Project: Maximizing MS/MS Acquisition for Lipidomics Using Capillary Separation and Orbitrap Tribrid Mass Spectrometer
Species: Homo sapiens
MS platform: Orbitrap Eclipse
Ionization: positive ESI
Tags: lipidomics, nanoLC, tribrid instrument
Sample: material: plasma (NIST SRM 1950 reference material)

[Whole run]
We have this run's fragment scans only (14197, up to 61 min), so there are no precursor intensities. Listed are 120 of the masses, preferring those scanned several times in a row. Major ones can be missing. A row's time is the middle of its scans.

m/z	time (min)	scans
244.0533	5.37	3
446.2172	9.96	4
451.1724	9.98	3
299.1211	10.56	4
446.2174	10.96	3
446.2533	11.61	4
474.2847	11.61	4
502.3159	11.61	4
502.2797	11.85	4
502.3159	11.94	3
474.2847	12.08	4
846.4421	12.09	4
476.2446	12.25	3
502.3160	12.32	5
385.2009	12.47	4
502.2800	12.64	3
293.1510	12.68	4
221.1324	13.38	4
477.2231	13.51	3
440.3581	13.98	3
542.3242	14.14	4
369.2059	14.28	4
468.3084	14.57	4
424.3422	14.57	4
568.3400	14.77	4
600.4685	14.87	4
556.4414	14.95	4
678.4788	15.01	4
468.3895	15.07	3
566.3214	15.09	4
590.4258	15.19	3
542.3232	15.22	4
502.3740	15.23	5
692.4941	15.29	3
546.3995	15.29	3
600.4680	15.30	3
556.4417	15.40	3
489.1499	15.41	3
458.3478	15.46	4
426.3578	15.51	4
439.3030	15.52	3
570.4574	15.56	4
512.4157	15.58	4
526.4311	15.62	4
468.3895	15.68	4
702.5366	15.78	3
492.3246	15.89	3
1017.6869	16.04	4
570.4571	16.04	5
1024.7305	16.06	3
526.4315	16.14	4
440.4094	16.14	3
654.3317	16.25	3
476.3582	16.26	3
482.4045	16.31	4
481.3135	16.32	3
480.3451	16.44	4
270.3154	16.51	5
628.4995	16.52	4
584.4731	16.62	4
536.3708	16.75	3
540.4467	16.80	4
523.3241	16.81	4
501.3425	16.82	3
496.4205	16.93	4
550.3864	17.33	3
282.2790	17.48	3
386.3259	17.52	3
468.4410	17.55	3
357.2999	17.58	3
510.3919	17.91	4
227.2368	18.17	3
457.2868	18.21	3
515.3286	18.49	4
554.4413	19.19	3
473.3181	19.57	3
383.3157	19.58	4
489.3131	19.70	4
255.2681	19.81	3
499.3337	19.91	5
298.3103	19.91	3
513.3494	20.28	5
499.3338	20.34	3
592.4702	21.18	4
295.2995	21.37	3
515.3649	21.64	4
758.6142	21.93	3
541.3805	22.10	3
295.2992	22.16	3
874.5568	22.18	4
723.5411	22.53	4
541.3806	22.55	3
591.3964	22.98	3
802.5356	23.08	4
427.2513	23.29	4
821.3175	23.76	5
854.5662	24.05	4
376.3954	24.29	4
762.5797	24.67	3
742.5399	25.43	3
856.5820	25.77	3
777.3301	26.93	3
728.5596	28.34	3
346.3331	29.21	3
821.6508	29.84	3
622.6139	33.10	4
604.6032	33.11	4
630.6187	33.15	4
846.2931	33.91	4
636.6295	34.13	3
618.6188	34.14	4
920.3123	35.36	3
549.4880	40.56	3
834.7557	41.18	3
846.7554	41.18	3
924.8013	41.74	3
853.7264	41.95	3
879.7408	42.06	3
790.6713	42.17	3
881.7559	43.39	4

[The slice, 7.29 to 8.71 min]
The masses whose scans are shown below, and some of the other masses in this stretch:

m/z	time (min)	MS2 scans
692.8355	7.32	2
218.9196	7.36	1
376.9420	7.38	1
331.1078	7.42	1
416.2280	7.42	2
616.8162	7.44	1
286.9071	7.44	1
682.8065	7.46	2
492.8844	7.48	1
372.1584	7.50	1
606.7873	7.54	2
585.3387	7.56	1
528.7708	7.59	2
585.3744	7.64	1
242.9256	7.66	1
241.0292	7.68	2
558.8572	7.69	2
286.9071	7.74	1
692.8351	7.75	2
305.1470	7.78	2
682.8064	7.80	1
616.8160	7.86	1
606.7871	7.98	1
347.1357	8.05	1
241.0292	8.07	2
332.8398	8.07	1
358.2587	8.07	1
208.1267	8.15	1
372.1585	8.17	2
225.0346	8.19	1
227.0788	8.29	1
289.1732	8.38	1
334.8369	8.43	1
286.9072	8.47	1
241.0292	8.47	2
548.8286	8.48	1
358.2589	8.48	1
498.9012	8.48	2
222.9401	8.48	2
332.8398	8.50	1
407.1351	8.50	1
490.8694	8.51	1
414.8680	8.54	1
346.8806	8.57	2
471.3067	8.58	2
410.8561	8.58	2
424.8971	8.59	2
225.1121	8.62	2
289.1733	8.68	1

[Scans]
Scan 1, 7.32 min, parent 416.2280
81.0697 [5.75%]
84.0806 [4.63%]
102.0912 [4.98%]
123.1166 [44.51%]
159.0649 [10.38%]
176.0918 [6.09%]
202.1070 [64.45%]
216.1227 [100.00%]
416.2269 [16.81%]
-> C20H34NO8+; most likely C20H33NO8 as [M+H]+. No structure assigned. (p = 0.93).
Peak assignments:
  81.0697 C6H9+
  84.0806 C5H10N+
  102.0912 C5H12NO+
  123.1166 C9H15+
  159.0649 C7H11O4+
  176.0918 C7H14NO4+
  202.1070 C9H16NO4+
  216.1227 C10H18NO4+
  416.2269 C20H34NO8+ precursor

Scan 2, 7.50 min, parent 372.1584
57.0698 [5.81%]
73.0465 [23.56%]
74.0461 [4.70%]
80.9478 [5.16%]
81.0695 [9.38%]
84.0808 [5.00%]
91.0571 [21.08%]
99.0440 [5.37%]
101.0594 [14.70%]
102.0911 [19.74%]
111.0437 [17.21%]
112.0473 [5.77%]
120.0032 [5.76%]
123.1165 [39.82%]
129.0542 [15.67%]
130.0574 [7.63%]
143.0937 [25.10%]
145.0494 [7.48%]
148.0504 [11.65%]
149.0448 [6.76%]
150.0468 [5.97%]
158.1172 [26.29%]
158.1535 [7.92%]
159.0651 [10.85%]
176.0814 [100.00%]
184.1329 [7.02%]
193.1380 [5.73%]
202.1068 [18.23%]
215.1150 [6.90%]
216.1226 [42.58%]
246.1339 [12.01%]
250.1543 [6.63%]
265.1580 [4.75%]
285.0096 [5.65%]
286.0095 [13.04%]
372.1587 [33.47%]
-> Best structure, with high confidence: Trazodone, O=c1n(CCCN2CCN(c3cccc(Cl)c3)CC2)nc2ccccn12 (C19H22ClN5O, [M+H]+). (p = 0.93).
Ranked candidates for C19H22ClN5O [M+H]+:
  Trazodone, O=c1n(CCCN2CCN(c3cccc(Cl)c3)CC2)nc2ccccn12 (93%)
  other (7%)
Peak assignments:
  57.0698 C4H9+
  81.0695 C6H9+
  84.0808 C5H10N+
  102.0911 C5H12NO+
  123.1165 C9H15+
  148.0504 C7H6N3O+ (*Cn1nc2ccccn2c1=O)
  149.0448 C6H5N4O+
  159.0651 C8H7N4+
  176.0814 C9H10N3O+ (*CCCn1nc2ccccn2c1=O)
  246.1339 C12H16N5O+
  372.1587 C19H23ClN5O+ precursor

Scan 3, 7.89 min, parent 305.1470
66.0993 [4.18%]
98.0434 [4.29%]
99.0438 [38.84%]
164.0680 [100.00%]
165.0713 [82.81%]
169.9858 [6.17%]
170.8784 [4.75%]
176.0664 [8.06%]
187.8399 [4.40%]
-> Ion formula C14H22N2NaO4+; adduct and structure open. (p = 0.99).
Peak assignments:
  99.0438 C5H7O2+
  164.0680 C7H11NNaO2+

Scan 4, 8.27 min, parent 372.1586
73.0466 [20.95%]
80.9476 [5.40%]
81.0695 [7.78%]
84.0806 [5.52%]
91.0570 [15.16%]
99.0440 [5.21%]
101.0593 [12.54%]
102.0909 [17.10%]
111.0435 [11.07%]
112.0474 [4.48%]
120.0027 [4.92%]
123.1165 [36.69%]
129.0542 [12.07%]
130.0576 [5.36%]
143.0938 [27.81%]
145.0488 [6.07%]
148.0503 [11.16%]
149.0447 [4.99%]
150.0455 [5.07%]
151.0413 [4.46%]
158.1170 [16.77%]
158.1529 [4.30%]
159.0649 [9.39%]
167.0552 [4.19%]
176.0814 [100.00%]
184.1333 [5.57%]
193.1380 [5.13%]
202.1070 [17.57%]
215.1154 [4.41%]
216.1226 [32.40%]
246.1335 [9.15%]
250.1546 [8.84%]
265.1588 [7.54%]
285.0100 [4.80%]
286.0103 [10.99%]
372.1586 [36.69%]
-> Best structure, with high confidence: Trazodone, O=c1n(CCCN2CCN(c3cccc(Cl)c3)CC2)nc2ccccn12 (C19H22ClN5O, [M+H]+). (p = 0.93).
Ranked candidates for C19H22ClN5O [M+H]+:
  Trazodone, O=c1n(CCCN2CCN(c3cccc(Cl)c3)CC2)nc2ccccn12 (93%)
  other (7%)
Peak assignments:
  81.0695 C6H9+
  84.0806 C5H10N+
  102.0909 C5H12NO+
  123.1165 C9H15+
  148.0503 C7H6N3O+ (*Cn1nc2ccccn2c1=O)
  149.0447 C6H5N4O+
  176.0814 C9H10N3O+ (*CCCn1nc2ccccn2c1=O)
  246.1335 C12H16N5O+
  372.1586 C19H23ClN5O+ precursor

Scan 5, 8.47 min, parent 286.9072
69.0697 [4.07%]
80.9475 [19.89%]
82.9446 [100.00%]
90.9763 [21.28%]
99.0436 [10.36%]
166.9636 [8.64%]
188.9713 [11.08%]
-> Reads as inorganic or metal-containing ion. (p = 0.80)

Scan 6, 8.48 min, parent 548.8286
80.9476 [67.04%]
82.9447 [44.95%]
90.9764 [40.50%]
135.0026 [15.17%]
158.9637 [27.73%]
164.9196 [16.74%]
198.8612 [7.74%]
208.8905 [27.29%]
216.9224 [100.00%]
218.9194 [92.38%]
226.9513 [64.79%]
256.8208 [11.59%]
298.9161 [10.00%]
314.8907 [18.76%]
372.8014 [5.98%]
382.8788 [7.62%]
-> Reads as inorganic or metal-containing ion. (p = 0.80)

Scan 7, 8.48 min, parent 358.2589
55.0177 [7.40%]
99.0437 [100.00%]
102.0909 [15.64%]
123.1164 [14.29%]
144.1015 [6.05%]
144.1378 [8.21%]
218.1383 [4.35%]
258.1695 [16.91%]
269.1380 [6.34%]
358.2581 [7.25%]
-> Best ion formula, uncertain: C19H36NO5+. (p = 0.81).
Peak assignments:
  55.0177 C3H3O+
  99.0437 C5H7O2+
  102.0909 C5H12NO+
  123.1164 C9H15+
  144.1015 C7H14NO2+
  144.1378 C8H18NO+
  218.1383 C10H20NO4+
  258.1695 C13H24NO4+
  358.2581 C19H36NO5+ precursor

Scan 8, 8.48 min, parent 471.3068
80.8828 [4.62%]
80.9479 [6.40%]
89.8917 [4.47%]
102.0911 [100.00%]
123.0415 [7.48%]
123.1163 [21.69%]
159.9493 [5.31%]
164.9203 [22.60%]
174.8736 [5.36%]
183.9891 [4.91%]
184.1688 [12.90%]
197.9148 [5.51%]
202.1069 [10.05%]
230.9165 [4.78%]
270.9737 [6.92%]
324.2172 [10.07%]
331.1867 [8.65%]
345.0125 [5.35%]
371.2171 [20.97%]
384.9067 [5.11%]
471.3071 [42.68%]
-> Fragments with one fitting formula: 123.1163 C9H15+, 102.0911 C5H12NO+. Ranked ion formulas (unconfirmed): C24H43N2O7+, score 0.18.

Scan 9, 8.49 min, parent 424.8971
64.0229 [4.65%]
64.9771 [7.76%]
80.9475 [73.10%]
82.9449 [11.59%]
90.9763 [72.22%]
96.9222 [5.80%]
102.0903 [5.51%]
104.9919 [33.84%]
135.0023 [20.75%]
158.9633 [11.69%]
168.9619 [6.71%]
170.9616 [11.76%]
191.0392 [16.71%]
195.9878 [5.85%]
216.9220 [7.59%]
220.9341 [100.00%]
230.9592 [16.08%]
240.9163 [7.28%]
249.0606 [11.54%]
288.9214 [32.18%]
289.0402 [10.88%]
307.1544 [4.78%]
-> Reads as inorganic or metal-containing ion. (p = 0.80)

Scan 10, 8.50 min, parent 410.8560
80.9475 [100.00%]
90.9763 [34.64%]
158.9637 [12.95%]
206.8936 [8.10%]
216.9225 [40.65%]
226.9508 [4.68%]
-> Reads as inorganic or metal-containing ion. (p = 0.80)

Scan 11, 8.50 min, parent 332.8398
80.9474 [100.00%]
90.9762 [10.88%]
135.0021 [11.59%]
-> Reads as inorganic or metal-containing ion. (p = 0.80)

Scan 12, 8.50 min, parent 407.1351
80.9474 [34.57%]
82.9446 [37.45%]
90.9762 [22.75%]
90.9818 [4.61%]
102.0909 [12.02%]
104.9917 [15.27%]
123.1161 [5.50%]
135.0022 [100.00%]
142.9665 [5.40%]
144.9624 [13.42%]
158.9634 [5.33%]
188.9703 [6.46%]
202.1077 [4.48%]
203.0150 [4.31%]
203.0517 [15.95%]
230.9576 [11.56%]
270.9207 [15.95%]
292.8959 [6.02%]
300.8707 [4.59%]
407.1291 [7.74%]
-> Fragments with one fitting formula: 123.1161 C9H15+, 102.0909 C5H12NO+.

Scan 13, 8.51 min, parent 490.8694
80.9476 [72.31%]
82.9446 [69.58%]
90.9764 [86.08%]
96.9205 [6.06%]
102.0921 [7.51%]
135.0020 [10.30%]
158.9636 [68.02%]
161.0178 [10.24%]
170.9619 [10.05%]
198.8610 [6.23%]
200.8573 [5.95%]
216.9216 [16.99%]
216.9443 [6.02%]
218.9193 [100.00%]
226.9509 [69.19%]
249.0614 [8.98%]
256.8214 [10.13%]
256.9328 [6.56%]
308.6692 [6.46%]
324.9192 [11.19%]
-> Reads as inorganic or metal-containing ion. (p = 0.80)

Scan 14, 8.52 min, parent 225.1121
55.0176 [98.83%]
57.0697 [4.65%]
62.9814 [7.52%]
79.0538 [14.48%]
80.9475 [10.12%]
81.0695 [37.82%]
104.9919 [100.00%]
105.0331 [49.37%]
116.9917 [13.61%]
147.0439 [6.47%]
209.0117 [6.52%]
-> C12H17O4+; most likely C12H16O4 as [M+H]+. No structure assigned. (p = 0.96).
Peak assignments:
  55.0176 C3H3O+
  57.0697 C4H9+
  79.0538 C6H7+
  81.0695 C6H9+
  105.0331 C7H5O+
  147.0439 C9H7O2+

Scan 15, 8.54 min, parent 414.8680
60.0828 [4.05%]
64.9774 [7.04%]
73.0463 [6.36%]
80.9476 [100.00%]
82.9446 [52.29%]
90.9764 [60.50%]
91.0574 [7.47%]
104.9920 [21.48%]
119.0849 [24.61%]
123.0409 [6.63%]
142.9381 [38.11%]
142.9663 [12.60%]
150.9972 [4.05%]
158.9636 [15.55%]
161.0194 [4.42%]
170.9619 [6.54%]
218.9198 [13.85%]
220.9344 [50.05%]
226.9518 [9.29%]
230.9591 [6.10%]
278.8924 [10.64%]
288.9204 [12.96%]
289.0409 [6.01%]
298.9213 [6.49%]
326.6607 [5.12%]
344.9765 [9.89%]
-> Reads as inorganic or metal-containing ion. (p = 0.80)

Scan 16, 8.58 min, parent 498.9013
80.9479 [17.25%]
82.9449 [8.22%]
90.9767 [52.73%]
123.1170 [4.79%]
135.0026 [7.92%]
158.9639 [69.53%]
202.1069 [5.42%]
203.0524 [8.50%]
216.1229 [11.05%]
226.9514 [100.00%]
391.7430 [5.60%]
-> Reads as salt cluster ion. (p = 0.96)

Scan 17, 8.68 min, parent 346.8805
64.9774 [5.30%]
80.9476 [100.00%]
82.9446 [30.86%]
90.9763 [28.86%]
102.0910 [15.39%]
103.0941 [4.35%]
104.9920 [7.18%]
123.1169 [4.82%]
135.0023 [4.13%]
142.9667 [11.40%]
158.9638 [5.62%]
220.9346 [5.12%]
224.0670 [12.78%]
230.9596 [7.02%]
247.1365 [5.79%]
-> Reads as inorganic or metal-containing ion. (p = 0.80)

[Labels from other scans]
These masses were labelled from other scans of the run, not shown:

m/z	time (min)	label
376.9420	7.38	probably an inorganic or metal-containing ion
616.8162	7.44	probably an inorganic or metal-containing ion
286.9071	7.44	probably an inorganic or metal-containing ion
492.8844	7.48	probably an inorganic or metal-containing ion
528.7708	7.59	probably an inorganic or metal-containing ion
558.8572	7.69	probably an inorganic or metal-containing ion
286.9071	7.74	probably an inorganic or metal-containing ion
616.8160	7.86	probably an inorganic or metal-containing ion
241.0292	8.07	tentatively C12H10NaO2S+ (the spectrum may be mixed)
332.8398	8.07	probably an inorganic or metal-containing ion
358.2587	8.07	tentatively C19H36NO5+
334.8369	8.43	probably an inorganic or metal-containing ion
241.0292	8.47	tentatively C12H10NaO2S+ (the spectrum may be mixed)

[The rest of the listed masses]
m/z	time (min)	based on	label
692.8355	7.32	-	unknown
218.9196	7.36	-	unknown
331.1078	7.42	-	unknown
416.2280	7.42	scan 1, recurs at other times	probably C20H33NO8 [M+H]+ (perhaps background, or a peak's tail)
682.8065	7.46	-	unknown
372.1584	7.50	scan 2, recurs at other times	Trazodone, C19H22ClN5O [M+H]+ (perhaps background, or a peak's tail)
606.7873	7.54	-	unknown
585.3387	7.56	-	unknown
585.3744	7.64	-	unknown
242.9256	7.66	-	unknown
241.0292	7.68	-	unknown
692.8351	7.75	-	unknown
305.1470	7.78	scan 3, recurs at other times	C14H22N2NaO4+ (perhaps background, or a peak's tail)
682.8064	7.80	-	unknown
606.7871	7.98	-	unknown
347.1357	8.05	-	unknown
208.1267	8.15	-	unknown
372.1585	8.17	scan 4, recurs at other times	Trazodone, C19H22ClN5O [M+H]+ (perhaps background, or a peak's tail)
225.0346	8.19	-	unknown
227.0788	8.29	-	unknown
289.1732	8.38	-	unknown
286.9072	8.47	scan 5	probably an inorganic or metal-containing ion
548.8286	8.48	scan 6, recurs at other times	probably an inorganic or metal-containing ion (perhaps background, or a peak's tail)
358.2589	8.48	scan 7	tentatively C19H36NO5+
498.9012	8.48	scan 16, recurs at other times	probably a salt cluster ion (perhaps background, or a peak's tail)
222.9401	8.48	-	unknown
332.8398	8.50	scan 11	probably an inorganic or metal-containing ion
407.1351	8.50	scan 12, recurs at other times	unknown (perhaps background, or a peak's tail)
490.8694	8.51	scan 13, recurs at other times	probably an inorganic or metal-containing ion (perhaps background, or a peak's tail)
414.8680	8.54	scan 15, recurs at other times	probably an inorganic or metal-containing ion (perhaps background, or a peak's tail)
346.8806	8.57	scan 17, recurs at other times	probably an inorganic or metal-containing ion (perhaps background, or a peak's tail)
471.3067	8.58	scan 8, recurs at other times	unknown (perhaps background, or a peak's tail)
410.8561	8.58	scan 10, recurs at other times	probably an inorganic or metal-containing ion (perhaps background, or a peak's tail)
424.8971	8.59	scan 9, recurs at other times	probably an inorganic or metal-containing ion (perhaps background, or a peak's tail)
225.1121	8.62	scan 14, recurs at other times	probably C12H16O4 [M+H]+ (perhaps background, or a peak's tail)
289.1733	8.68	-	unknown